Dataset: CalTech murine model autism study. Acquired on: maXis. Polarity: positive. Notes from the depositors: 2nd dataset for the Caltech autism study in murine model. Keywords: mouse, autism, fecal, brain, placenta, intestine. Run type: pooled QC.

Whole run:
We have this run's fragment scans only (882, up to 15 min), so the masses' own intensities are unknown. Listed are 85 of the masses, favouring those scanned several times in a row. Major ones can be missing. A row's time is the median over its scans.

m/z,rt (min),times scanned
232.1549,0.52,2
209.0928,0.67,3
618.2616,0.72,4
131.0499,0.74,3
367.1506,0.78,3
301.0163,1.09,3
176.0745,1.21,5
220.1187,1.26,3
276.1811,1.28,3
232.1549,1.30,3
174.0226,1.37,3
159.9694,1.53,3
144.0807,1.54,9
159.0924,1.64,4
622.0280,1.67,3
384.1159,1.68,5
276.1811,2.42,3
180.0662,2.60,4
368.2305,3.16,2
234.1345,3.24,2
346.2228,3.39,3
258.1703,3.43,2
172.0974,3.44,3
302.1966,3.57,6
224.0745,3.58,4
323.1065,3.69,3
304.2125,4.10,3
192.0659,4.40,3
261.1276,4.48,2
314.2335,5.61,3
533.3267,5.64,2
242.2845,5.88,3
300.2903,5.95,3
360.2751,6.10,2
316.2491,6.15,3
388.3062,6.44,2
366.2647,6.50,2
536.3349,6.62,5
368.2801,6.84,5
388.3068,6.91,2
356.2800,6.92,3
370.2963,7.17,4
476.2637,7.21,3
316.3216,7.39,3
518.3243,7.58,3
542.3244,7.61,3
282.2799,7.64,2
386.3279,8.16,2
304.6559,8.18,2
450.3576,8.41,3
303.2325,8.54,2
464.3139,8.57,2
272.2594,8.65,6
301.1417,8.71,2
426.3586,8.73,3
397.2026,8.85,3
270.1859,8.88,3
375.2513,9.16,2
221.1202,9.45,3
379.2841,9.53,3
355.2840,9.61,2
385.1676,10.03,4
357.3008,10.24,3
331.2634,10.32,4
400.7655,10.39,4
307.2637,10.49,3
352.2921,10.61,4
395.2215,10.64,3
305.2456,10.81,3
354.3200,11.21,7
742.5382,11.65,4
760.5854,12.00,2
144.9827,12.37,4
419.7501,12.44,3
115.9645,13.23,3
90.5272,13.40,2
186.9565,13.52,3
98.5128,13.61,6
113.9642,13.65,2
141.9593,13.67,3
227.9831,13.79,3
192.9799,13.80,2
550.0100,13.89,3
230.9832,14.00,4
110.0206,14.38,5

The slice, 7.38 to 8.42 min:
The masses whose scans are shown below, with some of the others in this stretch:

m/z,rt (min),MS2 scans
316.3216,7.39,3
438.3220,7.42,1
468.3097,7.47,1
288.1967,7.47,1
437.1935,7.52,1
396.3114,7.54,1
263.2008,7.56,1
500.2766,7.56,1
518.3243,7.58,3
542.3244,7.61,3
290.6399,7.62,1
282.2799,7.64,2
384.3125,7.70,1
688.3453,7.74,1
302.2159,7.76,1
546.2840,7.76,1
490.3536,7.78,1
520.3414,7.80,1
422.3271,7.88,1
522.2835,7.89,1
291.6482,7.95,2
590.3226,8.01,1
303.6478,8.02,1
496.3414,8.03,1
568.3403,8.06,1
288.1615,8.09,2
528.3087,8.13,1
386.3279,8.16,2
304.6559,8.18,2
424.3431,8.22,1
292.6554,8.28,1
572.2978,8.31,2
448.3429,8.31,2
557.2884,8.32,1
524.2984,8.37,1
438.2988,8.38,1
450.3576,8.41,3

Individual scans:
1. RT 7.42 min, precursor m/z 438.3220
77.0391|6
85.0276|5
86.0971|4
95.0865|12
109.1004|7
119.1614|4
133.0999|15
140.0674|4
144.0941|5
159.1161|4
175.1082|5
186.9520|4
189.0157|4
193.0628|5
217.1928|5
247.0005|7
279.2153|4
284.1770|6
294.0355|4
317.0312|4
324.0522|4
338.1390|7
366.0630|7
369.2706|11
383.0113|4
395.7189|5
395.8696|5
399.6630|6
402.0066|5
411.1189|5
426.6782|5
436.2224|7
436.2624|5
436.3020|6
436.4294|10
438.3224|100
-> Best ion formula, uncertain: C25H44NO5+.

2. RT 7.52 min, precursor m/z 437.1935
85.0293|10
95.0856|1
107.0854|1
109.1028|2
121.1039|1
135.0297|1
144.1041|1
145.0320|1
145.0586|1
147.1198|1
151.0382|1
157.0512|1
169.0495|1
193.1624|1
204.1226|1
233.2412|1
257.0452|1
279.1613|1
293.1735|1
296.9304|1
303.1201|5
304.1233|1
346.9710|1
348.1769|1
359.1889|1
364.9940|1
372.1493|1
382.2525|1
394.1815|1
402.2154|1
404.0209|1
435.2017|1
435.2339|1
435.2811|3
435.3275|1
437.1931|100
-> Best ion formula, uncertain: C24H30NaO6+. A better scan would help confirm this. Estimated probability 0.77.
Assigned peaks: 85.0293 = C4H5O2+; 95.0856 = C7H11+; 107.0854 = C8H11+; 135.0297 = C4H7O5+; 151.0382 = C6H8NaO3+; 157.0512 = C7H9O4+; 169.0495 = C8H9O4+; 257.0452 = C14H9O5+ (loss of C10H21NaO); 279.1613 = C16H23O4+ (loss of C8H7NaO2); 303.1201 = C15H20NaO5+ (loss of C9H10O); 359.1889 = C21H27O5+ (loss of C3H3NaO); 437.1931 = C24H30NaO6+ precursor
Possible structures for C24H30O6 [M+Na]+ (probability): COc1c(O)cc2oc3cc(O)c(CCC(C)C)c(O)c3c(=O)c2c1CCC(C)C: 18%; other: 82%

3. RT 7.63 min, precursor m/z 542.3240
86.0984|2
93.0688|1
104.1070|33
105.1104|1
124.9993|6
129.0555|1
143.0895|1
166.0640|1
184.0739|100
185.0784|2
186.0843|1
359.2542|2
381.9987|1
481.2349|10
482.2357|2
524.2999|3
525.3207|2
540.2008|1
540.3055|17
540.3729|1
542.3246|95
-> Level 3: LPC 20:5 | C28H48NO7P | [M+H]+.
Assigned peaks: 104.1070 = C5H14NO+; 184.0739 = C5H15NO4P+; 542.3246 = C28H49NO7P+ precursor

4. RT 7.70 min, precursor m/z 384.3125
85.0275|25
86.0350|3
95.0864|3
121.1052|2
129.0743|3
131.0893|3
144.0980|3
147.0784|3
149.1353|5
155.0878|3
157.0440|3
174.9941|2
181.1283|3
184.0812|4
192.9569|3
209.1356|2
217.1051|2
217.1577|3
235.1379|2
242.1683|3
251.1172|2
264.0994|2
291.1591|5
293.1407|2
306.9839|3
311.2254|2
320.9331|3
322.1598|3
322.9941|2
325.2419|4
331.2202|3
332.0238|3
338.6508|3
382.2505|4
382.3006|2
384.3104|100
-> Best ion formula, uncertain: C22H42NO4+. A better scan would help confirm this.

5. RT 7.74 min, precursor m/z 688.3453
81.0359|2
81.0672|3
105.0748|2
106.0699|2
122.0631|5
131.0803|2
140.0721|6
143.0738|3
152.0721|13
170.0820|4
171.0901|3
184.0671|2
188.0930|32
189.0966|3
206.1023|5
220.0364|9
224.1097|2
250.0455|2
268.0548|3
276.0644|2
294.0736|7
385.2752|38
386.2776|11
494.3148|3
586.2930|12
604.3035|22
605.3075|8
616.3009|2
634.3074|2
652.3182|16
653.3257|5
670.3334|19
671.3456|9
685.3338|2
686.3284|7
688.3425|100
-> Ion C34H45F3N7O5+; neutral C34H44F3N7O5, RDBE 15; structure open.
Assigned peaks: 81.0359 = C2H6FO2+; 170.0820 = C8H12NO3+; 206.1023 = C8H16NO5+; 250.0455 = C8H7F3N3O3+; 652.3182 = C34H42F2N6O5+•; 653.3257 = C34H43F2N6O5+ (loss of H2FN); 670.3334 = C34H43F3N7O4+ (loss of H2O); 671.3456 = C34H44F3N7O4+•; 688.3425 = C34H45F3N7O5+ precursor

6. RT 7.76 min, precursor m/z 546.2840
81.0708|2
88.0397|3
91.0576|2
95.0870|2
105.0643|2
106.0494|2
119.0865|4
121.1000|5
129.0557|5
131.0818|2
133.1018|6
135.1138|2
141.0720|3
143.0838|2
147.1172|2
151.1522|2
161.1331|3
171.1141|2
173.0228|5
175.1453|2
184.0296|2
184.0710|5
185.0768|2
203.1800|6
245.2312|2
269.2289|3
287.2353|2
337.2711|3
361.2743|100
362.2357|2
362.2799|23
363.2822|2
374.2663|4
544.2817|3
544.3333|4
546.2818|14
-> Ion formula C26H45NO9P+; adduct and structure open. Estimated probability 0.99. Class: Glycerophospholipids.
Assigned peaks: 129.0557 = C6H9O3+; 133.1018 = C10H13+; 203.1800 = C15H23+; 361.2743 = C23H37O3+ (loss of C3H8NO6P); 546.2818 = C26H45NO9P+ precursor

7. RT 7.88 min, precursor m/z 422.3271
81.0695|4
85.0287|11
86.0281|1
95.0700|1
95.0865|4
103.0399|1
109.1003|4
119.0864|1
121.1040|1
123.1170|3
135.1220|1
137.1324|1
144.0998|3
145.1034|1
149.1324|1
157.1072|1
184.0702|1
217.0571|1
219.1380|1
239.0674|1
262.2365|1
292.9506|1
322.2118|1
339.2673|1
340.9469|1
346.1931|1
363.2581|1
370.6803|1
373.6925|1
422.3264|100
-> Ion formula C25H44NO4+; adduct and structure open. A better scan would help confirm this. Estimated probability 0.94.
Assigned peaks: 81.0695 = C6H9+; 85.0287 = C4H5O2+; 95.0865 = C7H11+; 103.0399 = C4H7O3+; 119.0864 = C9H11+; 123.1170 = C9H15+; 137.1324 = C10H17+; 149.1324 = C11H17+; 219.1380 = C14H19O2+; 422.3264 = C25H44NO4+ precursor

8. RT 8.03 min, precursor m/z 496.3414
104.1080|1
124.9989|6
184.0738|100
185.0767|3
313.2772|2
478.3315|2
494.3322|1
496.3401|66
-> Ion formula C24H51NO7P+; adduct and structure open. Estimated probability 0.99. Class: Glycerophospholipids.
Assigned peaks: 184.0738 = C5H15NO4P+; 496.3401 = C24H51NO7P+ precursor

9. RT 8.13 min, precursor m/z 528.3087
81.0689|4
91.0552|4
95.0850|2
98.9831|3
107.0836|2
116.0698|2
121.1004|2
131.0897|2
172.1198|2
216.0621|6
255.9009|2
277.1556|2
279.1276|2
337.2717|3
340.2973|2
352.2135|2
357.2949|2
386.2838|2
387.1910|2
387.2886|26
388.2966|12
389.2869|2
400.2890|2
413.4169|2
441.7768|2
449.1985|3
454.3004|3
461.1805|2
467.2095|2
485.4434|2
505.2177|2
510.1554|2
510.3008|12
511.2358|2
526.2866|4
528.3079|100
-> Ion formula C27H47NO7P+; adduct and structure open. A better scan would help confirm this.

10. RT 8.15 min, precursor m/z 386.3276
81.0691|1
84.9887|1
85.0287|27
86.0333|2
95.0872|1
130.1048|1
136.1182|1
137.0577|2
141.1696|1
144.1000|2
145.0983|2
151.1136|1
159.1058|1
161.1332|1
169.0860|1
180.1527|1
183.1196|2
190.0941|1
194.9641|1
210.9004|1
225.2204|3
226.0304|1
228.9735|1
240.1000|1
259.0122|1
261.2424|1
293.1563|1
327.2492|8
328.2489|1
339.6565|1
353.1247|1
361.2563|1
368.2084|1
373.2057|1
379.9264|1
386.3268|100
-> Ion formula C22H44NO4+; adduct and structure open. Estimated probability 0.90. Class: Fatty Acyls.
Assigned peaks: 85.0287 = C4H5O2+; 261.2424 = C15H33O3+ (loss of C7H11NO); 386.3268 = C22H44NO4+ precursor

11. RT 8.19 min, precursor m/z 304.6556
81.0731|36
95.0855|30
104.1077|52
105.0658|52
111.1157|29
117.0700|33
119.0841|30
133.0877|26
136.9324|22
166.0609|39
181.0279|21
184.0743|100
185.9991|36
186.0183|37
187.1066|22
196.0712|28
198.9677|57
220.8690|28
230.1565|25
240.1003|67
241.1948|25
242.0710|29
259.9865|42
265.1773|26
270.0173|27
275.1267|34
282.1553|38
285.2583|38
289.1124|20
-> Small ions: 104.1077 C5H14NO+, 95.0855 C7H11+. Commonly read as 104.1077 (choline), though other structures fit. Formula: undetermined. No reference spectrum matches.

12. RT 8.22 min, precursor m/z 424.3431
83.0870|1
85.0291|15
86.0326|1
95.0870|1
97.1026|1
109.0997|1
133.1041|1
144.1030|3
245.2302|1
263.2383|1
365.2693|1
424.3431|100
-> Ion formula C25H46NO4+; adduct and structure open. Estimated probability 1.00. Class: Fatty Acyls.
Assigned peaks: 85.0291 = C4H5O2+; 97.1026 = C7H13+; 144.1030 = C7H14NO2+; 263.2383 = C18H31O+ (loss of C7H15NO3); 365.2693 = C22H37O4+ (loss of C3H9N); 424.3431 = C25H46NO4+ precursor

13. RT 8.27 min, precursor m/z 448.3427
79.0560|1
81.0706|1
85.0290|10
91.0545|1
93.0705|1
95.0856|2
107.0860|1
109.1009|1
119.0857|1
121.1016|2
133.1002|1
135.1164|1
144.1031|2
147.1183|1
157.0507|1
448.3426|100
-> Tentative: CAR 20:4 (C27H45NO4, [M+H]+). Class: acylcarnitine.
Assigned peaks: 81.0706 = C6H9+; 85.0290 = C4H5O2+; 91.0545 = C7H7+; 93.0705 = C7H9+; 95.0856 = C7H11+; 107.0860 = C8H11+; 109.1009 = C8H13+; 119.0857 = C9H11+; 121.1016 = C9H13+; 144.1031 = C7H14NO2+; 147.1183 = C11H15+; 157.0507 = C7H9O4+; 448.3426 = C27H46NO4+ precursor

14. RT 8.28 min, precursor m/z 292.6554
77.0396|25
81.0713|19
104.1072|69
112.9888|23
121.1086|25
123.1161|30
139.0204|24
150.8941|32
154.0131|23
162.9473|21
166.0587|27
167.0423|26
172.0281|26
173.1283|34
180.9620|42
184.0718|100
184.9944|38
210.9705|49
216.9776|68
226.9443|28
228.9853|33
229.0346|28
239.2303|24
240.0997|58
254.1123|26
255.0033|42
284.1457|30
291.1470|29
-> Small ions: 77.0396 C6H5+. Formula: undetermined. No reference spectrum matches.

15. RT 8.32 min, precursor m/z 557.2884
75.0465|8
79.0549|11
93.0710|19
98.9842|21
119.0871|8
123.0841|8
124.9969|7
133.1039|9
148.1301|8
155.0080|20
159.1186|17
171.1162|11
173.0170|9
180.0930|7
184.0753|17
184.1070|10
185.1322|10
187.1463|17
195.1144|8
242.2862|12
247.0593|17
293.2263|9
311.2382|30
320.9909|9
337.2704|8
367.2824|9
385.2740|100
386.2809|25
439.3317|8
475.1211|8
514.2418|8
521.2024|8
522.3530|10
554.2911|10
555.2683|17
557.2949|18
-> Small ions: 93.0710 C7H9+, 79.0549 C6H7+. Formula: undetermined. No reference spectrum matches.

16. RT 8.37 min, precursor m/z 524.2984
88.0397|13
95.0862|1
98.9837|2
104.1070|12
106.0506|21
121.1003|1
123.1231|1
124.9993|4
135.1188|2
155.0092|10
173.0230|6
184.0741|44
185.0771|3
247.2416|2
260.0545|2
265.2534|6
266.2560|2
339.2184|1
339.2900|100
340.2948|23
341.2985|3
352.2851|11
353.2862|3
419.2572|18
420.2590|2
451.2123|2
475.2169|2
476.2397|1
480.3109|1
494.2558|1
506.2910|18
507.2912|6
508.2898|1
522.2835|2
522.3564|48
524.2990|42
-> C24H47NO9P+; most likely C24H46NO9P as [M+H]+. No structure assigned. Estimated probability 0.99. Class: Glycerophospholipids.
Assigned peaks: 88.0397 = C3H6NO2+; 104.1070 = C5H14NO+; 106.0506 = C3H8NO3+; 184.0741 = C5H15NO4P+; 265.2534 = C18H33O+; 339.2900 = C21H39O3+ (loss of C3H8NO6P); 352.2851 = C21H38NO3+ (loss of C3H9O6P); 419.2572 = C21H40O6P+ (loss of C3H7NO3); 506.2910 = C24H45NO8P+ (loss of H2O); 524.2990 = C24H47NO9P+ precursor

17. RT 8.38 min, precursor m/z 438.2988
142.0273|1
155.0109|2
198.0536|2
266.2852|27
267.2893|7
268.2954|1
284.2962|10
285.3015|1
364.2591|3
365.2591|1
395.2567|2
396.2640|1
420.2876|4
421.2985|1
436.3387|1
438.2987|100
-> C21H44NO6P, [M+H]+: LPE O-16:1 or an isomer (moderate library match). (ether lysophosphatidylethanolamine).
Assigned peaks: 142.0273 = C2H9NO4P+; 155.0109 = C3H8O5P+; 198.0536 = C5H13NO5P+; 266.2852 = C18H36N+ (loss of C3H9O6P); 284.2962 = C18H38NO+ (loss of C3H7O5P); 420.2876 = C21H43NO5P+ (loss of H2O); 438.2987 = C21H45NO6P+ precursor

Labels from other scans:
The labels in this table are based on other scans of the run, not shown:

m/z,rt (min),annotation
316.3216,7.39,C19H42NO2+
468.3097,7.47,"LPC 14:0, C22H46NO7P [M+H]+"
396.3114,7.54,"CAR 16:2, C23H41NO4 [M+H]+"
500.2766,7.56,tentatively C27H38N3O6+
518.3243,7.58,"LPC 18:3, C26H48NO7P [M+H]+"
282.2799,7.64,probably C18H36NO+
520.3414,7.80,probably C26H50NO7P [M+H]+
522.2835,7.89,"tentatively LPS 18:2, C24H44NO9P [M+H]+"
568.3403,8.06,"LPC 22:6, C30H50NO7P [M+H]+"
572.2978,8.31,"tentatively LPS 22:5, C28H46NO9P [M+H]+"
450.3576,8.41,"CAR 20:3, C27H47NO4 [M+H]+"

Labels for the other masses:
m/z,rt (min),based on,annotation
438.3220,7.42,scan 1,tentatively C25H44NO5+
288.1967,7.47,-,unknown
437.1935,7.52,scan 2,tentatively C24H30NaO6+
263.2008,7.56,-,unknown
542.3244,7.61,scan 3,"LPC 20:5, C28H48NO7P [M+H]+"
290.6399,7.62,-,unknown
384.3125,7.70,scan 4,tentatively C22H42NO4+
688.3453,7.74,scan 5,C34H45F3N7O5+
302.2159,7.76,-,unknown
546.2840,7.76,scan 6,C26H45NO9P+
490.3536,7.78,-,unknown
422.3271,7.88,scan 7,probably C25H44NO4+
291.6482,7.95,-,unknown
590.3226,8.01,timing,probably [M+Na]+ of the molecule that gives 568.3403 (LPC 22:6)
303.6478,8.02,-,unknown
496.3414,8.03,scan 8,C24H51NO7P+
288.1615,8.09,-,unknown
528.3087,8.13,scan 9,probably C27H47NO7P+
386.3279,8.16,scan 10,C22H44NO4+
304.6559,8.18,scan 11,unknown
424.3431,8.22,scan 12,C25H46NO4+
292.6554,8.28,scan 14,unknown
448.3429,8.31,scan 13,"tentatively CAR 20:4 or an isomer, C27H45NO4 [M+H]+"
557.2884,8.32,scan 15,unknown
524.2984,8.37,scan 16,probably C24H46NO9P [M+H]+
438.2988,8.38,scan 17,"tentatively LPE O-16:1 or an isomer, C21H44NO6P [M+H]+"

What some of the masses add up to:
- At 8.06 min, 2 masses probably come from one molecule, LPC 22:6 (C30H50NO7P): 568.3403 [M+H]+ and 590.3226 [M+Na]+.